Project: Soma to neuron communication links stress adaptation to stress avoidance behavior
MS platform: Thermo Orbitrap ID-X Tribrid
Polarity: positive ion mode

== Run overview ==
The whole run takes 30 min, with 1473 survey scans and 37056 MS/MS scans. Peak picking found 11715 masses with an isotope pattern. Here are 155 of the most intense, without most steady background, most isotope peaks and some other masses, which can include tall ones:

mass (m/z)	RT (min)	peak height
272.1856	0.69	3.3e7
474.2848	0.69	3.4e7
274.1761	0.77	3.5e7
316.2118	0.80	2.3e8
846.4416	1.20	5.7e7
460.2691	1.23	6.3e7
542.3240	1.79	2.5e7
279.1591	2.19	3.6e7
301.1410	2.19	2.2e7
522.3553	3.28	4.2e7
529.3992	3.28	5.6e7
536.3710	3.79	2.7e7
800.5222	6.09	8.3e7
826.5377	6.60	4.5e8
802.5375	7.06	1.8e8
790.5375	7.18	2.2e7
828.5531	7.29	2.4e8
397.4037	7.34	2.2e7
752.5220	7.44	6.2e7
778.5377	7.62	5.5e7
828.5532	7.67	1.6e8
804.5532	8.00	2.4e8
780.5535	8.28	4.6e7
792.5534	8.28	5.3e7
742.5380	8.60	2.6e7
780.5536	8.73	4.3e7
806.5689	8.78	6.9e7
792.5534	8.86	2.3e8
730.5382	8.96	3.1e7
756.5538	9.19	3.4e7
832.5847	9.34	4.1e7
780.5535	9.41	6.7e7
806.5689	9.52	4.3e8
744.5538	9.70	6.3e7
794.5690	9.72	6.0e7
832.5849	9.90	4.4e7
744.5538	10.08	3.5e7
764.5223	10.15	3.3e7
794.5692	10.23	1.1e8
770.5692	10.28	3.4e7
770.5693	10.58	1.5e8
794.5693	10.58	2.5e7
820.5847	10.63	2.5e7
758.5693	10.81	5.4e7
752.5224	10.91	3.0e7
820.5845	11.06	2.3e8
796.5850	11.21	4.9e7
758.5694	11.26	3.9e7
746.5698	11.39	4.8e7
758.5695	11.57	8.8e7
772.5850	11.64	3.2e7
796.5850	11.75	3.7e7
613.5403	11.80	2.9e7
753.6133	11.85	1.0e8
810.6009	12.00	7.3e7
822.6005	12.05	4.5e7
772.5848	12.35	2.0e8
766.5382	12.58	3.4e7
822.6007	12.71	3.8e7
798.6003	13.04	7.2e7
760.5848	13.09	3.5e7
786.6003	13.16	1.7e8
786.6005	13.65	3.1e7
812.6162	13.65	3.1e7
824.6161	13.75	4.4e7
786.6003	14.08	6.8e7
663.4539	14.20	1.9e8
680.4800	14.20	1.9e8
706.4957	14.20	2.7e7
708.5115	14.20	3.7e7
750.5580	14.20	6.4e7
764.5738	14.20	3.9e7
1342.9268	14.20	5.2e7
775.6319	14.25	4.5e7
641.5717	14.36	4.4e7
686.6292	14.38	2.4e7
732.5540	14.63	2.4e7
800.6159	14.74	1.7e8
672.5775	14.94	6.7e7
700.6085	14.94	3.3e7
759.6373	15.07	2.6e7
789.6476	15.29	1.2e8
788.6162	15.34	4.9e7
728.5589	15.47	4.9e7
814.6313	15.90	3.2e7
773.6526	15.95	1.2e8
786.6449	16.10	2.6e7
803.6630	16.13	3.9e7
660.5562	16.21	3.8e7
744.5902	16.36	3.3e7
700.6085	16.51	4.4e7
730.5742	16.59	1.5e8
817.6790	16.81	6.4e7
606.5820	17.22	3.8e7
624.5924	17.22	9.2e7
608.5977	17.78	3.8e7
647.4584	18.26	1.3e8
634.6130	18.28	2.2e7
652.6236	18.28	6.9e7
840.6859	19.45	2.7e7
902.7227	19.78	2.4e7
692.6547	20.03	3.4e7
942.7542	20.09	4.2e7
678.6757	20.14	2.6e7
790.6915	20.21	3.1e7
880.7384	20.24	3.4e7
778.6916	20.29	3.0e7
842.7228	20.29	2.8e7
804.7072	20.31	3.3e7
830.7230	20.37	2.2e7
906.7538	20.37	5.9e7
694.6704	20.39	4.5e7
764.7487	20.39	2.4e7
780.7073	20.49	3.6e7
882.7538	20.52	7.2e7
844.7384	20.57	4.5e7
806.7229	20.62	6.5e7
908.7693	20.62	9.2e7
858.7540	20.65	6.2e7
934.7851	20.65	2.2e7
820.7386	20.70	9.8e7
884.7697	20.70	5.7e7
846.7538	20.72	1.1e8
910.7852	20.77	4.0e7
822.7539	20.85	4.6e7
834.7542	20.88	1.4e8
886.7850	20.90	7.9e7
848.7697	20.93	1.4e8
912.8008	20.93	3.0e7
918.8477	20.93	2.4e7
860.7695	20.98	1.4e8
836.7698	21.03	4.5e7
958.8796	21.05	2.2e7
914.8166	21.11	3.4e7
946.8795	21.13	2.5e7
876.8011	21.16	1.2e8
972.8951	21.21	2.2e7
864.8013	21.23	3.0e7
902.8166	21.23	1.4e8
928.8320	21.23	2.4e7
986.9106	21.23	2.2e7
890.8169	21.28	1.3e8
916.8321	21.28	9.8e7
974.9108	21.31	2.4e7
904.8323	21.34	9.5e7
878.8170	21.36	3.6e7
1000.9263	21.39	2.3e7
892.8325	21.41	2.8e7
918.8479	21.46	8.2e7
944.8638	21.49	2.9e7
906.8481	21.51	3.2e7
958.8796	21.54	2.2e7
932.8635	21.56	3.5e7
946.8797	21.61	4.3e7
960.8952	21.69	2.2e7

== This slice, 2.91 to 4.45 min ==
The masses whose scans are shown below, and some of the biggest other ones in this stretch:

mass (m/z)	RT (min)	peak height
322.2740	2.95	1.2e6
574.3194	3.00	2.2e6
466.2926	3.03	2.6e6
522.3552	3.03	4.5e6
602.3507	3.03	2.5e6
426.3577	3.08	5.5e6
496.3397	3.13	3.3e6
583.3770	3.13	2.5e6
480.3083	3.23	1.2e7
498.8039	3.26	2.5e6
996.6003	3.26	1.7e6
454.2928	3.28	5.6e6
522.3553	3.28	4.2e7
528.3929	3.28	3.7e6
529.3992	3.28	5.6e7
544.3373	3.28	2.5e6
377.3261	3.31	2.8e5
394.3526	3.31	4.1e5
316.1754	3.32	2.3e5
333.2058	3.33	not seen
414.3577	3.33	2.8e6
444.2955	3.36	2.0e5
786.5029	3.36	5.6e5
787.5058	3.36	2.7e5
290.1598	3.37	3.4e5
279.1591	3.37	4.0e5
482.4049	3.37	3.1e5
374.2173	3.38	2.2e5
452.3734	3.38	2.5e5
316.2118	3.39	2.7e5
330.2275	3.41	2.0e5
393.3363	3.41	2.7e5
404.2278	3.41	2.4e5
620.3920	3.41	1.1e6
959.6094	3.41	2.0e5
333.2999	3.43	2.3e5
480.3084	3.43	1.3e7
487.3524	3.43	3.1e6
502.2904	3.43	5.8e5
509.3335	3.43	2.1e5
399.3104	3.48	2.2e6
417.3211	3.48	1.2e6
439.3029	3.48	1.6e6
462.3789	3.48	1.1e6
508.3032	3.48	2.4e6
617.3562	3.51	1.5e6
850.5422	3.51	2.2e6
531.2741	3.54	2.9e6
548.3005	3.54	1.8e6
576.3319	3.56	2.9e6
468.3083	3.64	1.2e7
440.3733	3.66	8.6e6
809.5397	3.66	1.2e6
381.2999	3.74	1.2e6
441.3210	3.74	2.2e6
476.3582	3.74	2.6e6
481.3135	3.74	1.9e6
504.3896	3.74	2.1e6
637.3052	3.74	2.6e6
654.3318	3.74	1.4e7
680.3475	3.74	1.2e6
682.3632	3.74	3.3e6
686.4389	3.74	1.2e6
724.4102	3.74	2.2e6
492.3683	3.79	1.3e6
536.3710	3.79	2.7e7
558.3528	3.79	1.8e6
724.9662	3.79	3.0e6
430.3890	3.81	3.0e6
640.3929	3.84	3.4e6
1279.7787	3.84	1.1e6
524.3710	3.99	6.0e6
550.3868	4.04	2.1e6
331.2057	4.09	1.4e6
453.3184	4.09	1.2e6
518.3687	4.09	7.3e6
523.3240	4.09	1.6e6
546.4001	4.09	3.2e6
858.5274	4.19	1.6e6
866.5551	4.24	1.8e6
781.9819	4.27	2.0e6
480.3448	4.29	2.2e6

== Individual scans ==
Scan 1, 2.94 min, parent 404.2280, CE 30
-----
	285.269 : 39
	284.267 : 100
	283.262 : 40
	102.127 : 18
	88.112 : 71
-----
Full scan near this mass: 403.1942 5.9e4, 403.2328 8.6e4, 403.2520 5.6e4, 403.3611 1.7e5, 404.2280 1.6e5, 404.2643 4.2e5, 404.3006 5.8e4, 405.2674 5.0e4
Low-mass fragments fit 102.127 C6H16N+, 88.112 C5H14N+. The spectrum may be mixed.

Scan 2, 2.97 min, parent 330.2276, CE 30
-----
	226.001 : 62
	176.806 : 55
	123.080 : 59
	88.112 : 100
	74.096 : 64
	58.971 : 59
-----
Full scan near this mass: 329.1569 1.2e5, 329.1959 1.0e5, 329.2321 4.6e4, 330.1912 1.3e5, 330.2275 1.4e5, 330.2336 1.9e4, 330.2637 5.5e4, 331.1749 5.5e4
Ion formula probably C17H32NO5+. Estimated probability 0.82. The spectrum may be mixed.
Fragment ions: 123.080: C8H11O+; 88.112: C5H14N+; 74.096: C4H12N+

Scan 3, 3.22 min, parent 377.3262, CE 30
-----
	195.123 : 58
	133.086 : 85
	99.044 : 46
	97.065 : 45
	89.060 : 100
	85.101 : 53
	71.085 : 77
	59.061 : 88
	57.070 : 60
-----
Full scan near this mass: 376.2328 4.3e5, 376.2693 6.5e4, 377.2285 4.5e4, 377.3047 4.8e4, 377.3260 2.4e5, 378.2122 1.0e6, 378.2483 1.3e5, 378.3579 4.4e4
Tentatively 2-[2-[2-(2-tridecoxyethoxy)ethoxy]ethoxy]ethanol, CCCCCCCCCCCCCOCCOCCOCCOCCO or a related isomer (C21H44O5, [M+H]+). Estimated probability 0.55. Class: Organooxygen compounds.
Fragment ions: 195.123: C8H19O5+ loss of C13H26; 99.044: C5H7O2+; 97.065: C6H9O+; 85.101: C6H13+; 71.085: C5H11+; 57.070: C4H9+

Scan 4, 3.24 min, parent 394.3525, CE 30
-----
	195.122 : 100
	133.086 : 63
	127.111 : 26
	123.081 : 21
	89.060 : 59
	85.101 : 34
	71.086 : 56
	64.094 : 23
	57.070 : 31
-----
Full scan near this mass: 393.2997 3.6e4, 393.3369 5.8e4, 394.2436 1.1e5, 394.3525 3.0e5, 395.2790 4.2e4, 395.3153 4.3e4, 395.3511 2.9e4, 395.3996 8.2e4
Elutes with scan 3, and together they fit one molecule, C21H44O5, as [M+H]+ there and [M+NH4]+ here. That would make the ion C21H48NO5+.
Fragment ions: 195.122: C8H19O5+ loss of C13H29N; 127.111: C8H15O+; 85.101: C6H13+; 71.086: C5H11+; 57.070: C4H9+

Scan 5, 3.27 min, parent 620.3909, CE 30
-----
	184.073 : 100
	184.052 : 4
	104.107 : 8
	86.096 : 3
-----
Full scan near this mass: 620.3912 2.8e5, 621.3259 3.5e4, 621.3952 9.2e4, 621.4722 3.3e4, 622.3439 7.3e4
Ion formula C31H59NO9P+; adduct and structure open. Estimated probability 0.97. Class: Glycerophospholipids.
Fragment ions: 184.073: C5H15NO4P+; 104.107: C5H14NO+

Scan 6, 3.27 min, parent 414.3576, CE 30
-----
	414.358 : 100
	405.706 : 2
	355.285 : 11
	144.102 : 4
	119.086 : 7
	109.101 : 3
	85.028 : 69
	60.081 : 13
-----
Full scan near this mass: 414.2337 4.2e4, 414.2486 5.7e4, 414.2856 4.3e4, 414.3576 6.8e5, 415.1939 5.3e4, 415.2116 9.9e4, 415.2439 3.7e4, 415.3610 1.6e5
[M+H]+ of CAR 17:0, C24H47NO4 (rule-based lipid annotation).
Fragment ions: 414.358: C24H48NO4+ precursor; 144.102: C7H14NO2+; 119.086: C9H11+; 109.101: C8H13+; 85.028: C4H5O2+; 60.081: C3H10N+

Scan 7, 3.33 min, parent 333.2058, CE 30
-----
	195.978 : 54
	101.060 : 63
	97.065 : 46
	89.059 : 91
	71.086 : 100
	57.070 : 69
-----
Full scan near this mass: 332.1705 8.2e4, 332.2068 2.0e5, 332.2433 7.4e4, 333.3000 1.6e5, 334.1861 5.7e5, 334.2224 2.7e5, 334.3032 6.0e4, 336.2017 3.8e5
Ion formula C20H29O4+; adduct and structure open. Estimated probability 0.95.
Fragment ions: 101.060: C5H9O2+; 97.065: C6H9O+; 71.086: C5H11+; 57.070: C4H9+

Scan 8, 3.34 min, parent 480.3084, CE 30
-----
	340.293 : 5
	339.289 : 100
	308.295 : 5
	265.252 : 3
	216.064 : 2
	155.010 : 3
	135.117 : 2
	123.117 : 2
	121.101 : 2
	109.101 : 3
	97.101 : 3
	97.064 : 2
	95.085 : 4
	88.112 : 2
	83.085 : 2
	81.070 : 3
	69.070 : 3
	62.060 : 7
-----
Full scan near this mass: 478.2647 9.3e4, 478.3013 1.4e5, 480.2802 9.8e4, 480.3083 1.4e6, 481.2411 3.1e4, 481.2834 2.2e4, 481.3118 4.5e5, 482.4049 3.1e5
Fragments are those of a lysophosphatidylethanolamine. Mass fits LPE 18:1, C23H46NO7P, as [M+H]+. The chain is known only by its carbons and double bonds.
Fragment ions: 339.289: C21H39O3+ loss of C2H8NO4P; 308.295: C20H38NO+ loss of C3H9O6P; 95.085: C7H11+; 62.060: C2H8NO+

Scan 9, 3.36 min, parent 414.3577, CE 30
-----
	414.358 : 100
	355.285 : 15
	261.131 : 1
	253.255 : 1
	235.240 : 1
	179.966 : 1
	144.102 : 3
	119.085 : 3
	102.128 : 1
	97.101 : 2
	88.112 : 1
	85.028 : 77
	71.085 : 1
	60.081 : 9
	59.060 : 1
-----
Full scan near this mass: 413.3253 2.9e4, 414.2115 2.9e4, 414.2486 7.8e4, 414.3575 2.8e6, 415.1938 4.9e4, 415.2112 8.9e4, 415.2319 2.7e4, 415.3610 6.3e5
[M+H]+ of CAR 17:0, C24H47NO4 (rule-based lipid annotation).
Fragment ions: 414.358: C24H48NO4+ precursor; 85.028: C4H5O2+; 60.081: C3H10N+

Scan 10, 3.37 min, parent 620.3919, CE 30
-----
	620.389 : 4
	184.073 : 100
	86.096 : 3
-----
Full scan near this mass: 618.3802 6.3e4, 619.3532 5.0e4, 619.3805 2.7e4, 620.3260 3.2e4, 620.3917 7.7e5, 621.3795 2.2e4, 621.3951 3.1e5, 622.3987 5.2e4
Ion formula C31H59NO9P+; adduct and structure open. Estimated probability 0.96. Class: Glycerophospholipids.
Fragment ions: 620.389: C31H59NO9P+ precursor; 184.073: C5H15NO4P+

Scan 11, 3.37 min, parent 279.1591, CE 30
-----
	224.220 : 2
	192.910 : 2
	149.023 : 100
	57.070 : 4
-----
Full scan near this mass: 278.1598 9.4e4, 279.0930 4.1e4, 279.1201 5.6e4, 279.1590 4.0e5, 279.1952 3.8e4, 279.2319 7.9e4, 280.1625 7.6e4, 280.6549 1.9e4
C16H23O4+; most likely C16H22O4 as [M+H]+. No structure assigned. Estimated probability 0.83. Class: Benzene and substituted derivatives.
Fragment ions: 149.023: C8H5O3+ loss of C8H18O
Chance of each structure for C16H22O4 [M+H]+: Dibutyl phthalate, CCCCOC(=O)c1ccccc1C(=O)OCCCC (0.32); Diisobutyl phthalate, CC(C)COC(=O)c1ccccc1C(=O)OCC(C)C (0.14); Octyl hydrogen phthalate, CCCCCCCCOC(=O)c1ccccc1C(=O)O (0.03); not listed (0.51)

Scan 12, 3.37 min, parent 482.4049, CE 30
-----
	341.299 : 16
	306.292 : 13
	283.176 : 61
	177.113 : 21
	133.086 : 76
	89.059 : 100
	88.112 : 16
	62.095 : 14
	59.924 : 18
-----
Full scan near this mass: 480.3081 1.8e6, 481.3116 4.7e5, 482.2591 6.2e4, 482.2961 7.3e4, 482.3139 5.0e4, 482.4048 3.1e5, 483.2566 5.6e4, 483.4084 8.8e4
C25H56NO7+; most likely C25H52O7 as [M+NH4]+. No structure assigned. Estimated probability 0.92. Class: Organooxygen compounds.
Chance of each structure for C25H52O7 [M+NH4]+: CCCCCCCCCCCCCOCCOCCOCCOCCOCCOCCO (0.28); CCCCCCCCCCCC(C)OCCOCCOCCOCCOCCOCCO (in silico) (0.06); not listed (0.66)

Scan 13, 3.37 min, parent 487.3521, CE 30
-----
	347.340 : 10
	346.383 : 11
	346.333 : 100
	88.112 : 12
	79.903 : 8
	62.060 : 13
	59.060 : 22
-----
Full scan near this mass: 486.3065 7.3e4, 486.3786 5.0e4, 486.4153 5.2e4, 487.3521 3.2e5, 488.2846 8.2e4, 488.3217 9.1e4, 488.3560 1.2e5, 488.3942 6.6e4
Losses from the precursor: C2H8NO4P to 346.333. Low-mass fragments fit 88.112 C5H14N+, 62.060 C2H8NO+, 59.060 C2H7N2+.

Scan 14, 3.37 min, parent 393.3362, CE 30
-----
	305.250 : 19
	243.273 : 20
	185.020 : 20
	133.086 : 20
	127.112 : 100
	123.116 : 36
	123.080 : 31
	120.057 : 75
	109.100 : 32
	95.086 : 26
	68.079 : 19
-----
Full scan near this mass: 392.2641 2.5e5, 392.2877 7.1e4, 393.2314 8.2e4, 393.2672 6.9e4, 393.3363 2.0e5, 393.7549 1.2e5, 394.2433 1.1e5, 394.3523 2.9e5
Ion formula probably C25H45O3+. Estimated probability 0.68. The spectrum may be mixed.
Fragment ions: 127.112: C8H15O+; 123.116: C9H15+; 123.080: C8H11O+; 120.057: C8H8O+•; 109.100: C8H13+; 95.086: C7H11+

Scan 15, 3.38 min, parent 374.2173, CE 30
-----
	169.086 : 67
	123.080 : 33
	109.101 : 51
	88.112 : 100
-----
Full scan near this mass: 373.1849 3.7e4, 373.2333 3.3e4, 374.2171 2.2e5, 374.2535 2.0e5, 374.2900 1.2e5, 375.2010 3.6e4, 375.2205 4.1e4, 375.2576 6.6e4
Ion formula probably C18H32NO7+. Estimated probability 0.79. The spectrum may be mixed.
Fragment ions: 169.086: C9H13O3+; 123.080: C8H11O+; 109.101: C8H13+; 88.112: C5H14N+

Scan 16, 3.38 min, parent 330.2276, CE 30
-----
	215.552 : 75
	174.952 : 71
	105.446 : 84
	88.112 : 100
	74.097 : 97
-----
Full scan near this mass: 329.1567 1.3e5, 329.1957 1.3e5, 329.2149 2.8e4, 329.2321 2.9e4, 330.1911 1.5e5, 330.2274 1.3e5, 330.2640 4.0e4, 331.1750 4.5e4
Ion formula probably C17H32NO5+. Some main peaks are unassigned, so the spectrum may be mixed. The spectrum may be mixed.

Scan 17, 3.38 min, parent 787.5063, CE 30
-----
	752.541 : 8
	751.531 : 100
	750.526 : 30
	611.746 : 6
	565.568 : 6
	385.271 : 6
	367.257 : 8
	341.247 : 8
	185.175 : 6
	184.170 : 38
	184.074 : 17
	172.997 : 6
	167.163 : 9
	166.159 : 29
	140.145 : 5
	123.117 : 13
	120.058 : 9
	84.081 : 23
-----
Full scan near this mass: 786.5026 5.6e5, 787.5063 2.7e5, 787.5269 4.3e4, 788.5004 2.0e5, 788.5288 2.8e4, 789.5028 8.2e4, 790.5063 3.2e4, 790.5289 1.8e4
Low-mass fragments fit 166.159 C11H20N+, 123.117 C9H15+, 84.081 C5H10N+. Often a marker: 84.081 (lysine or pipecolate immonium); isomers are possible.

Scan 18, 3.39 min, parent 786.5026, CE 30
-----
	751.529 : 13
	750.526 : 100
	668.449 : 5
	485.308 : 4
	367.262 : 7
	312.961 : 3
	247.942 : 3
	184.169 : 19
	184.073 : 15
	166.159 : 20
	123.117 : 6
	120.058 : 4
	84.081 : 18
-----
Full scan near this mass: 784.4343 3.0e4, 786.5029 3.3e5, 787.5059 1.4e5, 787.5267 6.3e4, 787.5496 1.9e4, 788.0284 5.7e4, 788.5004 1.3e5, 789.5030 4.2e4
Losses from the precursor: HCl to 750.526. Low-mass fragments fit 166.159 C11H20N+, 123.117 C9H15+, 84.081 C5H10N+. Often a marker: 84.081 (lysine or pipecolate immonium); isomers are possible.

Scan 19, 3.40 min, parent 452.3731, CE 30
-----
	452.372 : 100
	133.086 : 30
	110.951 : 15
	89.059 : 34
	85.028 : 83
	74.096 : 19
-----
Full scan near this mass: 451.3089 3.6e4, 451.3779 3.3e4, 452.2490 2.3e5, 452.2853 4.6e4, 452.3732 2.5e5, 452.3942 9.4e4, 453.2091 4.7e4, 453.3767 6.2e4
Low-mass fragments fit 133.086 C6H13O3+, 89.059 C4H9O2+, 85.028 C4H5O2+, 74.096 C4H12N+. Often a marker: 133.086 (polyethylene glycol unit), 89.059 (polyethylene glycol unit); isomers are possible. The spectrum may be mixed.

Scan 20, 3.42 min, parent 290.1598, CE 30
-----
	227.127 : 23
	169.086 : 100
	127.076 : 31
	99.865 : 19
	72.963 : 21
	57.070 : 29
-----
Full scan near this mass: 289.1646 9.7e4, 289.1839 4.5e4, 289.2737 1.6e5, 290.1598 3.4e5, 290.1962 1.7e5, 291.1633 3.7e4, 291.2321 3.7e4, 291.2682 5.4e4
C13H24NO6+; most likely C13H20O6 as [M+NH4]+. No structure assigned. Estimated probability 0.89.
Fragment ions: 227.127: C12H19O4+ loss of CH5NO2; 169.086: C9H13O3+ loss of C4H11NO3; 127.076: C7H11O2+ loss of C6H13NO4; 57.070: C4H9+

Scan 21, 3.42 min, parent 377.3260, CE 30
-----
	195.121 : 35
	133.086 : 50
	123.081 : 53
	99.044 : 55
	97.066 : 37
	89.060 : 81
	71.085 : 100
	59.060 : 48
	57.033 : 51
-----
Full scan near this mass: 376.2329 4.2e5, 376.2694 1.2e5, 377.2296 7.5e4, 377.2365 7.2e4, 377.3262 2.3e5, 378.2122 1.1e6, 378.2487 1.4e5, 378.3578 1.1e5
C21H45O5+; most likely C21H44O5 as [M+H]+. No structure assigned. This scan alone may not settle the call. Estimated probability 0.73. The spectrum may be mixed.
Fragment ions: 123.081: C8H11O+; 99.044: C5H7O2+; 97.066: C6H9O+; 71.085: C5H11+; 57.033: C3H5O+
Chance of each structure for C21H44O5 [M+H]+: 2-[2-[2-(2-tridecoxyethoxy)ethoxy]ethoxy]ethanol, CCCCCCCCCCCCCOCCOCCOCCOCCO (0.35); not listed (0.65)

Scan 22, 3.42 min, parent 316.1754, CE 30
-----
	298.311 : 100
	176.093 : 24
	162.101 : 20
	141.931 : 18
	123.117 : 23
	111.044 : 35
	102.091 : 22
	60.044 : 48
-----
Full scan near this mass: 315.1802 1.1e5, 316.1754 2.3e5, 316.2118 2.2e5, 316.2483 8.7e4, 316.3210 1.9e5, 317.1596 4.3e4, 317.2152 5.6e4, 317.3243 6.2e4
Ion formula C15H26NO6+; adduct and structure open. This scan alone may not settle the call. The spectrum may be mixed.

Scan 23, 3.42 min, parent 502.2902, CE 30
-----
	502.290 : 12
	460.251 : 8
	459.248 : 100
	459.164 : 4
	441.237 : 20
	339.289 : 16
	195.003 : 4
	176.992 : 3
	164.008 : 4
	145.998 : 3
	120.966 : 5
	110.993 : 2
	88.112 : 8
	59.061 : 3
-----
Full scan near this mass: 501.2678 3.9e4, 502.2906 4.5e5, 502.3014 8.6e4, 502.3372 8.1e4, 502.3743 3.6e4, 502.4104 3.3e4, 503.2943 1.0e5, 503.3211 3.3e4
Appears at about the same time as scan 8, and the two masses fit one molecule, C23H46NO7P, as [M+H]+ there and [M+Na]+ here. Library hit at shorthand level: LPE 18:1 | C23H46NO7P | [M+Na]+. Belongs to lysophosphatidylethanolamine.
Fragment ions: 502.290: C23H46NNaO7P+ precursor; 459.248: C21H41NaO7P+ loss of C2H5N; 441.237: C21H39NaO6P+ loss of C2H7NO; 339.289: C21H39O3+ loss of C2H7NNaO4P; 195.003: C3H9NaO6P+; 176.992: C3H7NaO5P+; 164.008: C2H8NNaO4P+; 145.998: C2H6NNaO3P+

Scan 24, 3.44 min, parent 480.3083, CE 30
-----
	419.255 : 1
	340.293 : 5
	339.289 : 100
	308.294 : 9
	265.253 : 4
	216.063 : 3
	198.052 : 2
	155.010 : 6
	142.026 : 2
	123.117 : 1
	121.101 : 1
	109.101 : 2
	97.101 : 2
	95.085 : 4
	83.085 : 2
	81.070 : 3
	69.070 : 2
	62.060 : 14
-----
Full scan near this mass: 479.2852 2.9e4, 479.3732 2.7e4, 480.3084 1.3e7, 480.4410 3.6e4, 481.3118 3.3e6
lysophosphatidylethanolamine; LPE 18:1; C23H46NO7P; [M+H]+.
Fragment ions: 339.289: C21H39O3+ loss of C2H8NO4P; 308.294: C20H38NO+ loss of C3H9O6P; 155.010: C3H8O5P+; 62.060: C2H8NO+

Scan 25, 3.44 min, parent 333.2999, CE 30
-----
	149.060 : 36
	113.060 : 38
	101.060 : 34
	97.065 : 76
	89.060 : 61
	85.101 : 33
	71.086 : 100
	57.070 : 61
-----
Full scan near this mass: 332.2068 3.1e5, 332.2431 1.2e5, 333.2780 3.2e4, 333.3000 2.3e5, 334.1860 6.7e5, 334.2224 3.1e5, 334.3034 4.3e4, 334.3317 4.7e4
Tentatively 2-[2-(2-tridecoxyethoxy)ethoxy]ethanol, CCCCCCCCCCCCCOCCOCCOCCO or a related isomer (C19H40O4, [M+H]+). Estimated probability 0.60. Class: Organooxygen compounds.
Fragment ions: 113.060: C6H9O2+; 101.060: C5H9O2+; 97.065: C6H9O+; 85.101: C6H13+; 71.086: C5H11+; 57.070: C4H9+

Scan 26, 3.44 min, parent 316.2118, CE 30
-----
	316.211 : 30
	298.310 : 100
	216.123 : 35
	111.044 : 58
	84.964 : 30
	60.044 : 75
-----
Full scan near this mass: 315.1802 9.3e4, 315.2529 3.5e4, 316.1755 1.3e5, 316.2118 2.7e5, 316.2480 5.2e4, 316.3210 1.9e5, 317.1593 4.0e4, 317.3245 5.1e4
Ion formula C16H30NO5+; adduct and structure open. This scan alone may not settle the call. Estimated probability 0.94. The spectrum may be mixed.
Fragment ions: 316.211: C16H30NO5+ precursor; 216.123: C10H18NO4+ loss of C6H12O; 111.044: C6H7O2+; 60.044: C2H6NO+

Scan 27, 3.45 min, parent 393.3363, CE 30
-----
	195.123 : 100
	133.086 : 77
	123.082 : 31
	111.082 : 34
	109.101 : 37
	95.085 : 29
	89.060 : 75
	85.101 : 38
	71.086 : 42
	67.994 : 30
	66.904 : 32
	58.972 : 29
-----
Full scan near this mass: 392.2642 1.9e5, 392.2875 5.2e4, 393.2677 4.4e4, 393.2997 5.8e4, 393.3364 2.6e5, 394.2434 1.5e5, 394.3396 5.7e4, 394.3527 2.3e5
Ion formula probably C25H45O3+. This scan alone may not settle the call. Estimated probability 0.88.
Fragment ions: 109.101: C8H13+; 95.085: C7H11+; 85.101: C6H13+; 71.086: C5H11+

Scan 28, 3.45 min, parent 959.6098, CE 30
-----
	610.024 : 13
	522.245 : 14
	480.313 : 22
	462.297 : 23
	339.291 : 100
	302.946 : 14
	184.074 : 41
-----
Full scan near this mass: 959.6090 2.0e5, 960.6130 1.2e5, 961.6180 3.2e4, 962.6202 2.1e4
Appears at about the same time as scan 8, and the two masses fit one molecule, C23H46NO7P, as [M+H]+ there and [2M+H]+ here. Tentatively the lipid LPE 18:1 (C23H46NO7P, [2M+H]+). This ion alone may not settle the call. Estimated probability 0.68.
Fragment ions: 462.297: C23H45NO6P+; 184.074: C5H15NO4P+

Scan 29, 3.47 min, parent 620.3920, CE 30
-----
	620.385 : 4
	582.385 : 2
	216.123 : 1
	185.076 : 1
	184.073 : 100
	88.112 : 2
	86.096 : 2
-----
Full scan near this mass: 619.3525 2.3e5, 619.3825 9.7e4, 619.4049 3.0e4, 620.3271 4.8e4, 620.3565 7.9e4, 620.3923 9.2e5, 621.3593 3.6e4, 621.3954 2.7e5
Ion formula probably C31H59NO9P+.
Fragment ions: 620.385: C31H59NO9P+ precursor; 184.073: C5H15NO4P+

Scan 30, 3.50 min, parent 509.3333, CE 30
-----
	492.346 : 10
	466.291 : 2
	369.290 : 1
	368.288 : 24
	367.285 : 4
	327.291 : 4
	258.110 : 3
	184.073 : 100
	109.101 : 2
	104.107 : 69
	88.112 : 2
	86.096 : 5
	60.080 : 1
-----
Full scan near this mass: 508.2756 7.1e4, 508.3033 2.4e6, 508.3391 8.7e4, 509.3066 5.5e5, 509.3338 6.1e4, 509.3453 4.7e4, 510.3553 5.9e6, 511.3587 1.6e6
Low-mass fragments fit 104.107 C5H14NO+, 86.096 C5H12N+. Often a marker: 104.107 (choline); isomers are possible. The spectrum may be mixed.

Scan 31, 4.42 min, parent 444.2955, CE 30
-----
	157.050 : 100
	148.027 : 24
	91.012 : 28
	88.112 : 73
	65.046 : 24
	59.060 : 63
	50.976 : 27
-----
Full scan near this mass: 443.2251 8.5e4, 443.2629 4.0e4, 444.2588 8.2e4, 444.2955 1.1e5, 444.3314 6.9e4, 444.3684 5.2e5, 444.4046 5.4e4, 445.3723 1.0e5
Low-mass fragments fit 88.112 C5H14N+, 59.060 C2H7N2+. The spectrum may be mixed.

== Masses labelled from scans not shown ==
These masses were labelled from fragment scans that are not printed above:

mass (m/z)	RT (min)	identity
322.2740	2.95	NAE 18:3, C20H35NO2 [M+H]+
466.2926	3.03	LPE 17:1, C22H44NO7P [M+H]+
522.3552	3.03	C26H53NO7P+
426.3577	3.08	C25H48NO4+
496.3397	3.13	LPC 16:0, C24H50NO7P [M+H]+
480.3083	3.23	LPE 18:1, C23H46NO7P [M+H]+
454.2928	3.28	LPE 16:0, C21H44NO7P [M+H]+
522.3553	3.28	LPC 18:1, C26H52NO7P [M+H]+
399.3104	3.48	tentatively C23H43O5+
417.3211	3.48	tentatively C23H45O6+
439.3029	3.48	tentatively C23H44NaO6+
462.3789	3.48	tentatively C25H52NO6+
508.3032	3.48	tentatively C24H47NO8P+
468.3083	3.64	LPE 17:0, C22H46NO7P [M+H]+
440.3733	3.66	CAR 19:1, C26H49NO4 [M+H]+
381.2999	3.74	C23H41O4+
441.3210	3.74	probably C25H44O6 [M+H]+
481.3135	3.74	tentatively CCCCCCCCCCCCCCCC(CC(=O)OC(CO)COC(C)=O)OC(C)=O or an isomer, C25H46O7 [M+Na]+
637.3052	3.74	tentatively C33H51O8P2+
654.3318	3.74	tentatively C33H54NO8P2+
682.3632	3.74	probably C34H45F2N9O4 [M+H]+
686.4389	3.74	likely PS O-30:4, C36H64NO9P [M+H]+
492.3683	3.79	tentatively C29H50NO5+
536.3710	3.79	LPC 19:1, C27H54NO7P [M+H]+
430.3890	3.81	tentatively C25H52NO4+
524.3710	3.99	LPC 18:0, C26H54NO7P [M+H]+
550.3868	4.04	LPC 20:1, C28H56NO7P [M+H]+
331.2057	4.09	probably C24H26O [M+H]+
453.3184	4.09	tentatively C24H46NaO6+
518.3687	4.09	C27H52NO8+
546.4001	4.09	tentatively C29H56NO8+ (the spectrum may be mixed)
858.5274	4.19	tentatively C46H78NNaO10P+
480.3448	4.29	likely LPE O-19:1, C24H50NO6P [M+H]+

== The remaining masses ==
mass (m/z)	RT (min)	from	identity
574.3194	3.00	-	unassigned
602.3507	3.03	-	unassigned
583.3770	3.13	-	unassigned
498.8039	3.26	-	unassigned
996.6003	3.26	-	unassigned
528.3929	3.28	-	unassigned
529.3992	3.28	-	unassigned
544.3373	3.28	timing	probably [M+Na]+ of the molecule that gives 522.3553 (LPC 18:1)
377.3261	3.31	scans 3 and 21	tentatively 2-[2-[2-(2-tridecoxyethoxy)ethoxy]ethoxy]ethanol or an isomer, C21H44O5 [M+H]+, usually a lab contaminant
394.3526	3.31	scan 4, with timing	probably [M+NH4]+ of the molecule that gives 377.3261 (C21H44O5), usually a lab contaminant
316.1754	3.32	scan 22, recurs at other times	probably C15H26NO6+ (the spectrum may be mixed) (perhaps background, or a peak's tail)
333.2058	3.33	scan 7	C20H29O4+ (not in the survey scan, so doubtful)
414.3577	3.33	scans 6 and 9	CAR 17:0, C24H47NO4 [M+H]+
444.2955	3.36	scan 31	unassigned
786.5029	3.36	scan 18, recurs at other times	unassigned (perhaps background, or a peak's tail)
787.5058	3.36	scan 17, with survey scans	probably an isotope peak of 786.5029
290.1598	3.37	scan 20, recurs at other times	probably C13H20O6 [M+NH4]+ (perhaps background, or a peak's tail)
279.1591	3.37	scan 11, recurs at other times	probably C16H22O4 [M+H]+ (perhaps background, or a peak's tail)
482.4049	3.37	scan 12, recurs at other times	probably C25H52O7 [M+NH4]+ (perhaps background, or a peak's tail)
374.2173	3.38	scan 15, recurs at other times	tentatively C18H32NO7+ (the spectrum may be mixed) (perhaps background, or a peak's tail)
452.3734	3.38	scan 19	unassigned
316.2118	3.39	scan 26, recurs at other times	probably C16H30NO5+ (the spectrum may be mixed) (perhaps background, or a peak's tail)
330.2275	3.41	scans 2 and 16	tentatively C17H32NO5+ (the spectrum may be mixed)
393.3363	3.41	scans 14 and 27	tentatively C25H45O3+ (the spectrum may be mixed)
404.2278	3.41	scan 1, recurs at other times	unassigned (perhaps background, or a peak's tail)
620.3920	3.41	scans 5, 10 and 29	C31H59NO9P+
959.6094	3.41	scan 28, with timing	probably [2M+H]+ of the molecule that gives 480.3084 (LPE 18:1)
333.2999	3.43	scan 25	tentatively 2-[2-(2-tridecoxyethoxy)ethoxy]ethanol or an isomer, C19H40O4 [M+H]+, usually a lab contaminant
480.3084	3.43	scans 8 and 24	LPE 18:1, C23H46NO7P [M+H]+
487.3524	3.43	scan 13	unassigned
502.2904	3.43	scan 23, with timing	probably [M+Na]+ of the molecule that gives 480.3084 (LPE 18:1)
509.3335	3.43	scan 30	unassigned
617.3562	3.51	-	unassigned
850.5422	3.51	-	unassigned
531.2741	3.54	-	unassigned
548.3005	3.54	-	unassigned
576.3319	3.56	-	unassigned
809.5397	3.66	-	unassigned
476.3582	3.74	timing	probably [M+NH4]+ of the molecule that gives 481.3135 (C25H46O7)
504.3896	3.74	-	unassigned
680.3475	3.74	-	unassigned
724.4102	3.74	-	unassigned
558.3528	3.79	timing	probably [M+Na]+ of the molecule that gives 536.3710 (LPC 19:1)
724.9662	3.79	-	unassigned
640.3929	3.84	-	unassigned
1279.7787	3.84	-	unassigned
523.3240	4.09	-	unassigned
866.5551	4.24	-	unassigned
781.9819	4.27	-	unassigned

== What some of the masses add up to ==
- At 3.28 min, 2 masses probably come from one molecule, LPC 18:1 (C26H52NO7P): 522.3553 [M+H]+ and 544.3373 [M+Na]+.
- At 3.31 min, 2 masses probably come from one molecule, tentatively 2-[2-[2-(2-tridecoxyethoxy)ethoxy]ethoxy]ethanol or an isomer (C21H44O5), usually a lab contaminant: 377.3261 [M+H]+ and 394.3526 [M+NH4]+.
- At 3.43 min, 3 masses probably come from one molecule, LPE 18:1 (C23H46NO7P): 480.3084 [M+H]+, 502.2904 [M+Na]+ and 959.6094 [2M+H]+.
- At 3.74 min, 2 masses probably come from one molecule, tentatively CCCCCCCCCCCCCCCC(CC(=O)OC(CO)COC(C)=O)OC(C)=O or an isomer (C25H46O7): 481.3135 [M+Na]+ and 476.3582 [M+NH4]+.
- At 3.79 min, 2 masses probably come from one molecule, LPC 19:1 (C27H54NO7P): 536.3710 [M+H]+ and 558.3528 [M+Na]+.